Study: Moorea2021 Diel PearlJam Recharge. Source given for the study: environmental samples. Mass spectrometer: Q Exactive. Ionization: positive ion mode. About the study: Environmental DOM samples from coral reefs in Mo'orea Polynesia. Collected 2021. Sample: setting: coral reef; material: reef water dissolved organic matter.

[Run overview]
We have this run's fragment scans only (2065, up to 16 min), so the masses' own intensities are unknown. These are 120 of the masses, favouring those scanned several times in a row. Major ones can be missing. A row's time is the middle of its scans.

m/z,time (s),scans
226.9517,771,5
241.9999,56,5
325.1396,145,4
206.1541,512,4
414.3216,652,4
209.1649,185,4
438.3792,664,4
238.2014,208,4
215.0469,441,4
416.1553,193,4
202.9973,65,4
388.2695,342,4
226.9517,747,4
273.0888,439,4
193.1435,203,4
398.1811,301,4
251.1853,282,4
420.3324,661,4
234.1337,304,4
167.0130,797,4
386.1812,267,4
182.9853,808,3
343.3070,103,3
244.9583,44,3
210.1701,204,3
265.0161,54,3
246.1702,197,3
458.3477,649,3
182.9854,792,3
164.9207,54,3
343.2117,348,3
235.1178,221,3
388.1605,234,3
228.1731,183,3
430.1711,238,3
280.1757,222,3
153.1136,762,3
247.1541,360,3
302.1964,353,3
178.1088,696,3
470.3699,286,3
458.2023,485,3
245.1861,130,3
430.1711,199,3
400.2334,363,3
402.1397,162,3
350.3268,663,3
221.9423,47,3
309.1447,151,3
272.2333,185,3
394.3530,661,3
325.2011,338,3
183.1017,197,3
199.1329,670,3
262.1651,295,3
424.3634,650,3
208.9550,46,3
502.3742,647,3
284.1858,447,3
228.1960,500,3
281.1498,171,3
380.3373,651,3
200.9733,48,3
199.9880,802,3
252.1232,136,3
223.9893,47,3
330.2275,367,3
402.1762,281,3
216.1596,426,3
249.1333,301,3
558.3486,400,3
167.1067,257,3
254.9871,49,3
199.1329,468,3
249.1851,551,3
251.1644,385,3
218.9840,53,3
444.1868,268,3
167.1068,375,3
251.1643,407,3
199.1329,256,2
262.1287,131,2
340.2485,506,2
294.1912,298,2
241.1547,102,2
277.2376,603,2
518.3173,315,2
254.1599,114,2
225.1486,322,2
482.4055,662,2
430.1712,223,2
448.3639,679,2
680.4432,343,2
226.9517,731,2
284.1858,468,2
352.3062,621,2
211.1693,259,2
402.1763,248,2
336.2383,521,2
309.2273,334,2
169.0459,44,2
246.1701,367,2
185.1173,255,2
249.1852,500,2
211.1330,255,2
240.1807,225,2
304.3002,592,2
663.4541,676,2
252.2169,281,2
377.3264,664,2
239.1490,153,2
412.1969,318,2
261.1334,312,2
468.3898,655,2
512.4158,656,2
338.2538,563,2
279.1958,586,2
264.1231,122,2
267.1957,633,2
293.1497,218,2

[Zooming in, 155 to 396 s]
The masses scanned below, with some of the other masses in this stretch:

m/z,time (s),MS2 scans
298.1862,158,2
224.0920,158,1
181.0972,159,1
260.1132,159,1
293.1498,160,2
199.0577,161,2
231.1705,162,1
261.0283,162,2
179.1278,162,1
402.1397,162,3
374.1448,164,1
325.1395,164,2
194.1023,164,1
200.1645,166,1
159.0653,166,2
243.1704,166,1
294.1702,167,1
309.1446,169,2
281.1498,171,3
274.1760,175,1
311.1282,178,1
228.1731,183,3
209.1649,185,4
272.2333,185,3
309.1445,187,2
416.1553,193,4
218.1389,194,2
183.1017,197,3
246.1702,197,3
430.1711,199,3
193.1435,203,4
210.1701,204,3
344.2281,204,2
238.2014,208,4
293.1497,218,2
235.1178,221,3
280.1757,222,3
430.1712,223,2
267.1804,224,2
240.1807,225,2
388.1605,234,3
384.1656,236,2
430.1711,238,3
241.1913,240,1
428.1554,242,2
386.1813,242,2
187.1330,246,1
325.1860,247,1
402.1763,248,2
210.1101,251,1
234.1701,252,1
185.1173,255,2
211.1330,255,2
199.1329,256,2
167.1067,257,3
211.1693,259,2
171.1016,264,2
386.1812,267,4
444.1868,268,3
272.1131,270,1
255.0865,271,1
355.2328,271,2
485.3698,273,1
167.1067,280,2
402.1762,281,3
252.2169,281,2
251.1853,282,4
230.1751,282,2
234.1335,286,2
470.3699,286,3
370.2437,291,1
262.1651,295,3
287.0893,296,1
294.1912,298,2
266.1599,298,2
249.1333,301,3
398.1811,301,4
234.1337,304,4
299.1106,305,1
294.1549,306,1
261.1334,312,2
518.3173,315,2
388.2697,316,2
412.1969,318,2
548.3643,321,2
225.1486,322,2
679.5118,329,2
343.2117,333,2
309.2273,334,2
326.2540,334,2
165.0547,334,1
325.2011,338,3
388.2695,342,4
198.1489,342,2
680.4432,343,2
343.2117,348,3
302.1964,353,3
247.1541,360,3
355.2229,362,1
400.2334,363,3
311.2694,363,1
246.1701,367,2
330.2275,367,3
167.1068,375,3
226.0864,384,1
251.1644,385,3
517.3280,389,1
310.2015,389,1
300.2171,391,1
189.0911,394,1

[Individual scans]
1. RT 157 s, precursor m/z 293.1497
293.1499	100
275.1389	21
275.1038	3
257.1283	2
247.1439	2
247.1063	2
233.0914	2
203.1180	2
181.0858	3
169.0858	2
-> Composition C15H21N2O4+; not identified further.
Annotated peaks:
169.0858 C9H13O3+
181.0858 C10H13O3+
203.1180 C12H15N2O+
233.0914 C12H13N2O3+
247.1439 C14H19N2O2+
257.1283 C15H17N2O2+
275.1389 C15H19N2O3+
293.1499 C15H21N2O4+ precursor

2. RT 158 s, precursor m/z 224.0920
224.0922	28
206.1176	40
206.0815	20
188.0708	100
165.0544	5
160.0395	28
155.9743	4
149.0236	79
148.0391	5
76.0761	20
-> Likely formula C11H13NO4 ([M+H]+, ion C11H14NO4+). Likely class: Benzene and substituted derivatives.
Annotated peaks:
76.0761 C3H10NO+
148.0391 C8H6NO2+
149.0236 C8H5O3+
160.0395 C9H6NO2+
165.0544 C9H9O3+
188.0708 C11H10NO2+
206.0815 C11H12NO3+
224.0922 C11H14NO4+ precursor
Possible structures for C11H13NO4 [M+H]+ (probability):
2-(2-hydroxypropylcarbamoyl)benzoic acid, CC(O)CNC(=O)c1ccccc1C(=O)O 13%
not listed 87%

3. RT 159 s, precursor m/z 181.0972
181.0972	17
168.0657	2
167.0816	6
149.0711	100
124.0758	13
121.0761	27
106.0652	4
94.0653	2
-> Composition C9H13N2O2+; not identified further.
Annotated peaks:
121.0761 C7H9N2+
124.0758 C7H10NO+
149.0711 C8H9N2O+
167.0816 C8H11N2O2+
181.0972 C9H13N2O2+ precursor

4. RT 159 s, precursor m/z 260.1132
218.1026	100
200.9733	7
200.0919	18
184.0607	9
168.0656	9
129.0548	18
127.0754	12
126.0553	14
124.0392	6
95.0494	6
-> Composition C11H18NO6+; not identified further.
Annotated peaks:
95.0494 C6H7O+
124.0392 C6H6NO2+
126.0553 C6H8NO2+
127.0754 C7H11O2+
129.0548 C6H9O3+
168.0656 C8H10NO3+
184.0607 C8H10NO4+
200.0919 C9H14NO4+
218.1026 C9H16NO5+

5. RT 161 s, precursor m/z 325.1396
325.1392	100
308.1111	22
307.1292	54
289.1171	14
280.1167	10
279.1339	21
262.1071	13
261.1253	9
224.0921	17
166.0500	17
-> Composition C15H21N2O6+; not identified further.
Annotated peaks:
166.0500 C8H8NO3+
224.0921 C11H14NO4+
262.1071 C14H16NO4+
279.1339 C14H19N2O4+
307.1292 C15H19N2O5+
325.1392 C15H21N2O6+ precursor

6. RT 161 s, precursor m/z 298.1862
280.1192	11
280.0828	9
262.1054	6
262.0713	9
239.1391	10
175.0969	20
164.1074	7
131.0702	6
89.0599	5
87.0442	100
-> Likely formula C12H24O7 ([M+NH4]+, ion C12H28NO7+).
Annotated peaks:
87.0442 C4H7O2+
89.0599 C4H9O2+
131.0702 C6H11O3+
164.1074 C10H14NO+

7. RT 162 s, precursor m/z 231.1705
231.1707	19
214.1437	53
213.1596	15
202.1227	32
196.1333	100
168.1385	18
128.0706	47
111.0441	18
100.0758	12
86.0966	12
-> Likely formula C11H22N2O3 ([M+H]+, ion C11H23N2O3+).
Annotated peaks:
86.0966 C5H12N+
100.0758 C5H10NO+
111.0441 C6H7O2+
128.0706 C6H10NO2+
168.1385 C10H18NO+
196.1333 C11H18NO2+
213.1596 C11H21N2O2+
214.1437 C11H20NO3+
231.1707 C11H23N2O3+ precursor

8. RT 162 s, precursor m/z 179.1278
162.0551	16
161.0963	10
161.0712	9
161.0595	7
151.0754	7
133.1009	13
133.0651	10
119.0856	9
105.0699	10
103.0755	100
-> Likely formula C8H18O4 ([M+H]+, ion C8H19O4+).
Annotated peaks:
103.0755 C5H11O2+
Possible structures for C8H18O4 [M+H]+ (probability):
2-(2-(2-ethoxyethoxy)ethoxy)ethanol, COCCOCCOCCOC 13%
3-[3-(2-hydroxyethoxy)propoxy]propan-1-ol, OCCCOCCCOCCO 4%
not listed 83%

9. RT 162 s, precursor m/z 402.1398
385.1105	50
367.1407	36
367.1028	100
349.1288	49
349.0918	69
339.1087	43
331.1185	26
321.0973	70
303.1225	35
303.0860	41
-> Likely formula C17H20O10 ([M+NH4]+, ion C17H24NO10+).
Annotated peaks:
303.0860 C16H15O6+
321.0973 C16H17O7+
339.1087 C16H19O8+
349.0918 C17H17O8+
367.1028 C17H19O9+

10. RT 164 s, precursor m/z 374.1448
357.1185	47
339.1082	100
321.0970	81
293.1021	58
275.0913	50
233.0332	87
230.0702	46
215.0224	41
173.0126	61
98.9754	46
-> Composition C16H24NO9+; not identified further.
Annotated peaks:
275.0913 C15H15O5+
293.1021 C15H17O6+
321.0970 C16H17O7+
339.1082 C16H19O8+
357.1185 C16H21O9+

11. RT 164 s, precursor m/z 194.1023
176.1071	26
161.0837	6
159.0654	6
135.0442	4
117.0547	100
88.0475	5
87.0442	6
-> Likely formula C7H12O5 ([M+NH4]+, ion C7H16NO5+).
Annotated peaks:
87.0442 C4H7O2+
117.0547 C5H9O3+
159.0654 C7H11O4+
Possible structures for C7H12O5 [M+NH4]+ (probability):
Glyceryl diacetate, CC(=O)OCC(CO)OC(C)=O 27%
(3-acetyloxy-2-hydroxypropyl) acetate, CC(=O)OCC(O)COC(C)=O 5%
CC(=O)OC(C)C(O)OC(C)=O (in silico) 5%
not listed 63%

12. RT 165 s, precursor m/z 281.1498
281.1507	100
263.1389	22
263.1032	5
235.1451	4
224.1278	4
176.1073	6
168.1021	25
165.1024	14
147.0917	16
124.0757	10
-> Likely formula C14H20N2O4 ([M+H]+, ion C14H21N2O4+).
Annotated peaks:
124.0757 C7H10NO+
147.0917 C9H11N2+
165.1024 C9H13N2O+
168.1021 C9H14NO2+
176.1073 C11H14NO+
224.1278 C12H18NO3+
235.1451 C13H19N2O2+
263.1389 C14H19N2O3+
281.1507 C14H21N2O4+ precursor

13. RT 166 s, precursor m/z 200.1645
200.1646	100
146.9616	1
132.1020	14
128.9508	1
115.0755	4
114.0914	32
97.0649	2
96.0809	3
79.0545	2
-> Likely formula C11H21NO2 ([M+H]+, ion C11H22NO2+). Likely class: Fatty Acyls.
Annotated peaks:
79.0545 C6H7+
96.0809 C6H10N+
97.0649 C6H9O+
114.0914 C6H12NO+
115.0755 C6H11O2+
132.1020 C6H14NO2+
200.1646 C11H22NO2+ precursor
Possible structures for C11H21NO2 [M+H]+ (probability):
6-(cyclopentylamino)hexanoic acid, O=C(O)CCCCCNC1CCCC1 14%
cyclopentyl 6-aminohexanoate, NCCCCCC(=O)OC1CCCC1 3%
not listed 83%

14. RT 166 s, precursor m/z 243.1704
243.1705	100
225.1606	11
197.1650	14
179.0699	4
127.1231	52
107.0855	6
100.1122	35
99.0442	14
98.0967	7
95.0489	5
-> Likely formula C12H22N2O3 ([M+H]+, ion C12H23N2O3+).
Annotated peaks:
95.0489 C6H7O+
98.0967 C6H12N+
99.0442 C5H7O2+
100.1122 C6H14N+
107.0855 C8H11+
127.1231 C7H15N2+
197.1650 C11H21N2O+
225.1606 C12H21N2O2+
243.1705 C12H23N2O3+ precursor

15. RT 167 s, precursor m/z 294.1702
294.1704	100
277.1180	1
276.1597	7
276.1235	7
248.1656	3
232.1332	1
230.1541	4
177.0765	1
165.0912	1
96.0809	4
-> Composition C16H24NO4+; not identified further.
Annotated peaks:
96.0809 C6H10N+
165.0912 C10H13O2+
230.1541 C15H20NO+
232.1332 C14H18NO2+
248.1656 C15H22NO2+
276.1597 C16H22NO3+
294.1704 C16H24NO4+ precursor

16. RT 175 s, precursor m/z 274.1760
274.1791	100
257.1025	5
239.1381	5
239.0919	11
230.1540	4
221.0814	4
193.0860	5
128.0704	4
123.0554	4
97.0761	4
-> Losses from the precursor: H2O + NH3 to 239.1381. By mass alone: 128.0704 C6H10NO2+, 97.0761 C5H9N2+.

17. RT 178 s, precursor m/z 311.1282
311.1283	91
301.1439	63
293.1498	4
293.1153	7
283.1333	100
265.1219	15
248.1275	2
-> Composition C19H19O4+; not identified further.
Annotated peaks:
265.1219 C18H17O2+
283.1333 C18H19O3+
311.1283 C19H19O4+ precursor

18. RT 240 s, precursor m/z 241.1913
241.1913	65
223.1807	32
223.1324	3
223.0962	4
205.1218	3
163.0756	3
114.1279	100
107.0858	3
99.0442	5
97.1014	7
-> Composition C13H25N2O2+; not identified further.
Annotated peaks:
97.1014 C7H13+
99.0442 C5H7O2+
114.1279 C7H16N+
223.1807 C13H23N2O+
241.1913 C13H25N2O2+ precursor

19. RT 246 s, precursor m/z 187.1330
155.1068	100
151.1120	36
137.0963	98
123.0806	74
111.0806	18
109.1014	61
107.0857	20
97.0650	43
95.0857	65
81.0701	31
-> Composition C10H19O3+; not identified further.
Annotated peaks:
81.0701 C6H9+
95.0857 C7H11+
97.0650 C6H9O+
107.0857 C8H11+
109.1014 C8H13+
111.0806 C7H11O+
123.0806 C8H11O+
137.0963 C9H13O+
151.1120 C10H15O+
155.1068 C9H15O2+

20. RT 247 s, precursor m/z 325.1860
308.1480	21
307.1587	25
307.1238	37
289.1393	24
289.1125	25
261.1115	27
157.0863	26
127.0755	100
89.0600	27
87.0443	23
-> Likely formula C14H28O8 ([M+H]+, ion C14H29O8+).
Annotated peaks:
87.0443 C4H7O2+
89.0600 C4H9O2+
127.0755 C7H11O2+
157.0863 C8H13O3+

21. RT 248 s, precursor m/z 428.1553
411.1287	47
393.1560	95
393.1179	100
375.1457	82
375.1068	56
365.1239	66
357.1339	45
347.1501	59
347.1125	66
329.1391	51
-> Likely formula C19H22O10 ([M+NH4]+, ion C19H26NO10+).
Annotated peaks:
347.1125 C18H19O7+
365.1239 C18H21O8+
375.1068 C19H19O8+
393.1179 C19H21O9+
411.1287 C19H23O10+

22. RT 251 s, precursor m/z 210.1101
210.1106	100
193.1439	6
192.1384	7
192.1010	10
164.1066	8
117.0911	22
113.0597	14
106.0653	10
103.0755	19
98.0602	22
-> Likely formula C9H17NO3 ([M+Na]+, ion C9H17NNaO3+). Likely class: Fatty Acyls. This ion alone may not settle the call.
Annotated peaks:
98.0602 C5H8NO+
103.0755 C5H11O2+
106.0653 C7H8N+
113.0597 C6H9O2+
117.0911 C6H13O2+
210.1106 C9H17NNaO3+ precursor

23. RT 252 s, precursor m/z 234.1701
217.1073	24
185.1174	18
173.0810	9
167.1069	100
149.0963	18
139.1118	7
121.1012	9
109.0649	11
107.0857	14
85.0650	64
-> Likely formula C11H20O4 ([M+NH4]+, ion C11H24NO4+).
Annotated peaks:
85.0650 C5H9O+
107.0857 C8H11+
109.0649 C7H9O+
121.1012 C9H13+
139.1118 C9H15O+
149.0963 C10H13O+
167.1069 C10H15O2+
185.1174 C10H17O3+

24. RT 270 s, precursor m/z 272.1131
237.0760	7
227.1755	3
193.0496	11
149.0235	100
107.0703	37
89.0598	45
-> Composition C12H18NO6+; not identified further. Likely class: Benzene and substituted derivatives.
Annotated peaks:
89.0598 C4H9O2+
107.0703 C4H11O3+
149.0235 C8H5O3+
193.0496 C10H9O4+
237.0760 C12H13O5+

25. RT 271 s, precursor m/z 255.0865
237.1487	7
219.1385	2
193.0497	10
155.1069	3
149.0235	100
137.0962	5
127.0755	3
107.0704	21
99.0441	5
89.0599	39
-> [M+H]+ of C12H14O6; best candidate, uncertain: 2-[2-(2-hydroxyethoxy)ethoxycarbonyl]benzoic acid, O=C(O)c1ccccc1C(=O)OCCOCCO. Likely class: Benzene and substituted derivatives.
Annotated peaks:
89.0599 C4H9O2+
99.0441 C5H7O2+
107.0704 C4H11O3+
137.0962 C9H13O+
149.0235 C8H5O3+
193.0497 C10H9O4+
Possible structures for C12H14O6 [M+H]+ (probability):
2-[2-(2-hydroxyethoxy)ethoxycarbonyl]benzoic acid, O=C(O)c1ccccc1C(=O)OCCOCCO 57%
bis(2-hydroxyethyl) benzene-1,2-dicarboxylate, O=C(OCCO)c1ccccc1C(=O)OCCO 5%
not listed 38%

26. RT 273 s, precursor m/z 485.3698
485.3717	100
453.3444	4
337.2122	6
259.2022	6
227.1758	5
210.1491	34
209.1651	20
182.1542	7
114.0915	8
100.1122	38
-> Likely formula C25H48N4O5 ([M+H]+, ion C25H49N4O5+). Likely class: Carboxylic acids and derivatives.
Annotated peaks:
100.1122 C6H14N+
114.0915 C6H12NO+
182.1542 C11H20NO+
209.1651 C12H21N2O+
210.1491 C12H20NO2+
227.1758 C12H23N2O2+
259.2022 C13H27N2O3+
453.3444 C24H45N4O4+
485.3717 C25H49N4O5+ precursor

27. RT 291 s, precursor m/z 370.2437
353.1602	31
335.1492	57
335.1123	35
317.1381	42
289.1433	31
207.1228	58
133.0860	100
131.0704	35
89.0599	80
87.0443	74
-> Likely formula C16H32O8 ([M+NH4]+, ion C16H36NO8+). A better scan would help confirm this.
Annotated peaks:
87.0443 C4H7O2+
89.0599 C4H9O2+
131.0704 C6H11O3+
133.0860 C6H13O3+
207.1228 C9H19O5+

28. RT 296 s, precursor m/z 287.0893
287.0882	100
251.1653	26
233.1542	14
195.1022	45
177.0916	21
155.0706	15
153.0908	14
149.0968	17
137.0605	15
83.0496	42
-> Likely formula C11H20O6 ([M+K]+, ion C11H20KO6+). This ion alone may not settle the call.
Annotated peaks:
83.0496 C5H7O+
137.0605 C8H9O2+
149.0968 C10H13O+
153.0908 C9H13O2+
155.0706 C8H11O3+
177.0916 C11H13O2+
195.1022 C11H15O3+
287.0882 C11H20KO6+ precursor

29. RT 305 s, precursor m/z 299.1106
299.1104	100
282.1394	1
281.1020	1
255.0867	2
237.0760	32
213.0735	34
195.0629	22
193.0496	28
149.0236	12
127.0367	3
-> Likely formula C12H20O7 ([M+Na]+, ion C12H20NaO7+).
Annotated peaks:
127.0367 C4H8NaO3+
149.0236 C8H5O3+
193.0496 C10H9O4+
195.0629 C8H12NaO4+
213.0735 C8H14NaO5+
299.1104 C12H20NaO7+ precursor
Possible structures for C12H20O7 [M+Na]+ (probability):
3R-[3R-(3R-Hydroxybutyryloxy)-butyryloxy)buteric acid, CC(O)CC(=O)OC(C)CC(=O)OC(C)CC(=O)O 16%
not listed 84%

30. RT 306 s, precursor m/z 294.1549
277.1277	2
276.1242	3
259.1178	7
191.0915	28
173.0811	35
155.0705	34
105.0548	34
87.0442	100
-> Elutes with scan 29, and together they fit one molecule, C12H20O7, as [M+Na]+ there and [M+NH4]+ here. [M+NH4]+ of C12H20O7; best candidate, uncertain: 3R-[3R-(3R-Hydroxybutyryloxy)-butyryloxy)buteric acid, CC(O)CC(=O)OC(C)CC(=O)OC(C)CC(=O)O. Likely class: Carboxylic acids and derivatives.
Annotated peaks:
87.0442 C4H7O2+
105.0548 C4H9O3+
155.0705 C8H11O3+
173.0811 C8H13O4+
191.0915 C8H15O5+
259.1178 C12H19O6+
Possible structures for C12H20O7 [M+NH4]+ (probability):
3R-[3R-(3R-Hydroxybutyryloxy)-butyryloxy)buteric acid, CC(O)CC(=O)OC(C)CC(=O)OC(C)CC(=O)O 70%
not listed 30%

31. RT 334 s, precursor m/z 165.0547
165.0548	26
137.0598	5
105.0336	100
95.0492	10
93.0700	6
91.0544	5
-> Composition C9H9O3+; not identified further.
Annotated peaks:
91.0544 C7H7+
93.0700 C7H9+
95.0492 C6H7O+
105.0336 C7H5O+
137.0598 C8H9O2+
165.0548 C9H9O3+ precursor

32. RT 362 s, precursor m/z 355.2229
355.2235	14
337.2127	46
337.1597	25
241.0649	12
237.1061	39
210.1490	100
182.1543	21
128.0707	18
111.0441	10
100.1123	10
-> Composition C18H31N2O5+; not identified further.
Annotated peaks:
100.1123 C6H14N+
111.0441 C6H7O2+
128.0707 C6H10NO2+
182.1543 C11H20NO+
210.1490 C12H20NO2+
337.2127 C18H29N2O4+
355.2235 C18H31N2O5+ precursor
Possible structures for C18H32N2O6 [M+H-H2O]+ (probability):
O=C(O)CCCCC(=O)NCCCCCCNC(=O)CCCCC(=O)O 18%
not listed 82%

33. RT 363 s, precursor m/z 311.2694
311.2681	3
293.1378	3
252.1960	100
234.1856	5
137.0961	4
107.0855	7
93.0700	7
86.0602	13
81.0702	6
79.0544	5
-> Composition C18H35N2O2+; not identified further.
Annotated peaks:
79.0544 C6H7+
81.0702 C6H9+
86.0602 C4H8NO+
93.0700 C7H9+
107.0855 C8H11+
234.1856 C15H24NO+
252.1960 C15H26NO2+
311.2681 C18H35N2O2+ precursor

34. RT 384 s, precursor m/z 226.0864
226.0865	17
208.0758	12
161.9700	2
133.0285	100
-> Likely formula C14H11NO2 ([M+H]+, ion C14H12NO2+).
Annotated peaks:
133.0285 C8H5O2+
208.0758 C14H10NO+
226.0865 C14H12NO2+ precursor

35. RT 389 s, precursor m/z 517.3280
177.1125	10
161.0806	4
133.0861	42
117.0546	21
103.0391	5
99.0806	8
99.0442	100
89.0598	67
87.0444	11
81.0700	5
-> Tentative formulas, best first: C27H50O7P+ 0.12. By mass alone: 133.0861 C6H13O3+, 117.0546 C5H9O3+, 103.0391 C4H7O3+, 99.0806 C6H11O+, 99.0442 C5H7O2+, 89.0598 C4H9O2+, 87.0444 C4H7O2+, 81.0700 C6H9+. Often a marker: 133.0861 (polyethylene glycol unit), 89.0598 (polyethylene glycol unit); isomers are possible.

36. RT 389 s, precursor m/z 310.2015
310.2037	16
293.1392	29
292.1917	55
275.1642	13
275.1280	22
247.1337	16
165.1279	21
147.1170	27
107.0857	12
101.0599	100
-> Composition C17H28NO4+; not identified further.
Annotated peaks:
101.0599 C5H9O2+
107.0857 C8H11+
147.1170 C11H15+
165.1279 C11H17O+
247.1337 C15H19O3+
275.1642 C17H23O3+
292.1917 C17H26NO3+
310.2037 C17H28NO4+ precursor

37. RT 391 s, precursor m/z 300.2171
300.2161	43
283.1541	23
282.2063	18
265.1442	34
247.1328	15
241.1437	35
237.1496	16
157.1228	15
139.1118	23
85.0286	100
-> Composition C16H30NO4+; not identified further. Likely class: Fatty Acyls.
Annotated peaks:
85.0286 C4H5O2+
139.1118 C9H15O+
157.1228 C9H17O2+
237.1496 C14H21O3+
241.1437 C13H21O4+
282.2063 C16H28NO3+
300.2161 C16H30NO4+ precursor

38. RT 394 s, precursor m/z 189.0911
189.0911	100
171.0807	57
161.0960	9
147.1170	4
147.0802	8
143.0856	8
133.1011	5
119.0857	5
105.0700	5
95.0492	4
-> Composition C12H13O2+; not identified further.
Annotated peaks:
95.0492 C6H7O+
105.0700 C8H9+
119.0857 C9H11+
133.1011 C10H13+
143.0856 C11H11+
147.0802 C10H11O+
161.0960 C11H13O+
171.0807 C12H11O+
189.0911 C12H13O2+ precursor

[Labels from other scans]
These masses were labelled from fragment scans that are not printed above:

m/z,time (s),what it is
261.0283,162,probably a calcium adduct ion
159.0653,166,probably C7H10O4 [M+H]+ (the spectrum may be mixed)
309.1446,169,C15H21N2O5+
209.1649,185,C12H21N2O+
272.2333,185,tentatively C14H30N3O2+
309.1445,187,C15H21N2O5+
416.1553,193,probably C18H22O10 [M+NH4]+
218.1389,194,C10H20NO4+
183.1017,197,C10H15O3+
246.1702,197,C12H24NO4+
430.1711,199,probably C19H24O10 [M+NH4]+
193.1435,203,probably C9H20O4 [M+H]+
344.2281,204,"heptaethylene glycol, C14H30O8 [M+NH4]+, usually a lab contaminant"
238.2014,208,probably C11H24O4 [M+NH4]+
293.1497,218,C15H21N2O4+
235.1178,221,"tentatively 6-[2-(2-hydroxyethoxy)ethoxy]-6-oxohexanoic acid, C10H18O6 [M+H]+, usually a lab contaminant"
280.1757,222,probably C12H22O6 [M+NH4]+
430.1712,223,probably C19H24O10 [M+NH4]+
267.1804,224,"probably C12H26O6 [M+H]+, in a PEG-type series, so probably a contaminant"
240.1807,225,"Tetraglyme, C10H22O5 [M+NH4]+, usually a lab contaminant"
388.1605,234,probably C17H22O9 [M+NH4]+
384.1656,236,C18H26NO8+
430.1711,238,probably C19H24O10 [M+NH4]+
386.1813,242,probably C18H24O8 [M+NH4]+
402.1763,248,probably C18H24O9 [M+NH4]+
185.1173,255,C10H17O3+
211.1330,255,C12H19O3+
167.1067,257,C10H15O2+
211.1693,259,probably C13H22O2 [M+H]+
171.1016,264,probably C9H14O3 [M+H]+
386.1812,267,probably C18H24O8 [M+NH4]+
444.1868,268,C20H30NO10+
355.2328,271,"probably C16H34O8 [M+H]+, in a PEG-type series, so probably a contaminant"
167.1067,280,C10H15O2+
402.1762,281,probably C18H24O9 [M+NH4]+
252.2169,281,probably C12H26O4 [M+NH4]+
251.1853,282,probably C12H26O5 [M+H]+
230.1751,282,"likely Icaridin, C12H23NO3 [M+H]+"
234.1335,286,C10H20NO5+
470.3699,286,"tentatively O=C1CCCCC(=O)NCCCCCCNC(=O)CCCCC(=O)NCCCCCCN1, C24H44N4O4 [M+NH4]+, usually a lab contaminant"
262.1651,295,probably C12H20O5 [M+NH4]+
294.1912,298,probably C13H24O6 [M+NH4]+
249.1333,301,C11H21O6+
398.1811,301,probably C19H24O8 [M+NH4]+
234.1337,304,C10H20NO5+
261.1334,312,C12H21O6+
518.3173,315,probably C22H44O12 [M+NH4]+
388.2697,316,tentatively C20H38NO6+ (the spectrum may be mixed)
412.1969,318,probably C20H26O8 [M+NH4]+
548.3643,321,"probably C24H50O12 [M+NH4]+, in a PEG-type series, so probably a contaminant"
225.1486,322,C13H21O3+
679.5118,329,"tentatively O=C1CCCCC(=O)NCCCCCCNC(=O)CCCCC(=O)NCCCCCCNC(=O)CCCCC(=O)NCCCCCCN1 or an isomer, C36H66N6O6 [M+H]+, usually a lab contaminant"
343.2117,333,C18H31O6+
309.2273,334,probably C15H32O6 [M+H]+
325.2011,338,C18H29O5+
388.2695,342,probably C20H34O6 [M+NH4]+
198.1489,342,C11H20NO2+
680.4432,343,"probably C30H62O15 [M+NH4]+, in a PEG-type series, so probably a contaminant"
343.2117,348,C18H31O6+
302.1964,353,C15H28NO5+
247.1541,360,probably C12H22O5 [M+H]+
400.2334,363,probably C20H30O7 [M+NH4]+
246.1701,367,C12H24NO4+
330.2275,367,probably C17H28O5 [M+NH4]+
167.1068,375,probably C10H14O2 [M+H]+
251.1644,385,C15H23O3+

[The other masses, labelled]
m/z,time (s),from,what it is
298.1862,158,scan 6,probably C12H24O7 [M+NH4]+
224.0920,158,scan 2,probably C11H13NO4 [M+H]+
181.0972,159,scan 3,C9H13N2O2+
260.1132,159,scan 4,C11H18NO6+
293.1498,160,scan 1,C15H21N2O4+
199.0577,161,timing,probably [M+Na]+ of the molecule that gives 194.1023 (C7H12O5)
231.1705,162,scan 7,probably C11H22N2O3 [M+H]+
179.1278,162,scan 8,probably C8H18O4 [M+H]+
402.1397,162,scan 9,probably C17H20O10 [M+NH4]+
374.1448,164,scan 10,C16H24NO9+
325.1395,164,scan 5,C15H21N2O6+
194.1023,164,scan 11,probably C7H12O5 [M+NH4]+
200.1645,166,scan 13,probably C11H21NO2 [M+H]+
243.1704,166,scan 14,probably C12H22N2O3 [M+H]+
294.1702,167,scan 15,C16H24NO4+
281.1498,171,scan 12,probably C14H20N2O4 [M+H]+
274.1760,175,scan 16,not assigned
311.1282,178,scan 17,C19H19O4+
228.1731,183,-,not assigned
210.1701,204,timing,probably [M+NH4]+ of the molecule that gives 193.1435 (C9H20O4)
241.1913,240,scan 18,C13H25N2O2+
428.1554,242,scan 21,probably C19H22O10 [M+NH4]+
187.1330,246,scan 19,C10H19O3+
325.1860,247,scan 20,probably C14H28O8 [M+H]+
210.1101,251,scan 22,probably C9H17NO3 [M+Na]+
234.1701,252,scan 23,probably C11H20O4 [M+NH4]+
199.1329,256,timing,probably [M+H-H2O]+ of the molecule that gives 234.1701 (C11H20O4)
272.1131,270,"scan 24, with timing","probably [M+NH4]+ of the molecule that gives 255.0865 (C12H14O6), usually a lab contaminant"
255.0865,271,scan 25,"tentatively 2-[2-(2-hydroxyethoxy)ethoxycarbonyl]benzoic acid, C12H14O6 [M+H]+, usually a lab contaminant"
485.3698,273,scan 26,probably C25H48N4O5 [M+H]+
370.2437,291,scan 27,probably C16H32O8 [M+NH4]+
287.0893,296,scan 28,probably C11H20O6 [M+K]+
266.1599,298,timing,probably [M+NH4]+ of the molecule that gives 287.0893 (C11H20O6)
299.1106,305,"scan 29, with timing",probably [M+Na]+ of the molecule that gives 294.1549 (C12H20O7)
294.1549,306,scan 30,"tentatively 3R-[3R-(3R-Hydroxybutyryloxy)-butyryloxy)buteric acid, C12H20O7 [M+NH4]+"
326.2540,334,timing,probably [M+NH4]+ of the molecule that gives 309.2273 (C15H32O6)
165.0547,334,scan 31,C9H9O3+
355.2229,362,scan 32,C18H31N2O5+
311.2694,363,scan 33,C18H35N2O2+
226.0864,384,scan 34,probably C14H11NO2 [M+H]+
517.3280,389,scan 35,not assigned
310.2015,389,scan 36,C17H28NO4+
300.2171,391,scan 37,C16H30NO4+
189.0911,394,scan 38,C12H13O2+

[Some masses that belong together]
- At 164 s, 2 masses probably come from one molecule, C7H12O5: 194.1023 [M+NH4]+ and 199.0577 [M+Na]+.
- At 203 s, 2 masses probably come from one molecule, C9H20O4: 193.1435 [M+H]+ and 210.1701 [M+NH4]+.
- At 252 s, 2 masses probably come from one molecule, C11H20O4: 234.1701 [M+NH4]+ and 199.1329 [M+H-H2O]+.
- At 271 s, 2 masses probably come from one molecule, tentatively 2-[2-(2-hydroxyethoxy)ethoxycarbonyl]benzoic acid (C12H14O6), usually a lab contaminant: 255.0865 [M+H]+ and 272.1131 [M+NH4]+.
- At 296 s, 2 masses probably come from one molecule, C11H20O6: 287.0893 [M+K]+ and 266.1599 [M+NH4]+.
- At 306 s, 2 masses probably come from one molecule, tentatively 3R-[3R-(3R-Hydroxybutyryloxy)-butyryloxy)buteric acid (C12H20O7): 294.1549 [M+NH4]+ and 299.1106 [M+Na]+.
- At 334 s, 2 masses probably come from one molecule, C15H32O6: 309.2273 [M+H]+ and 326.2540 [M+NH4]+.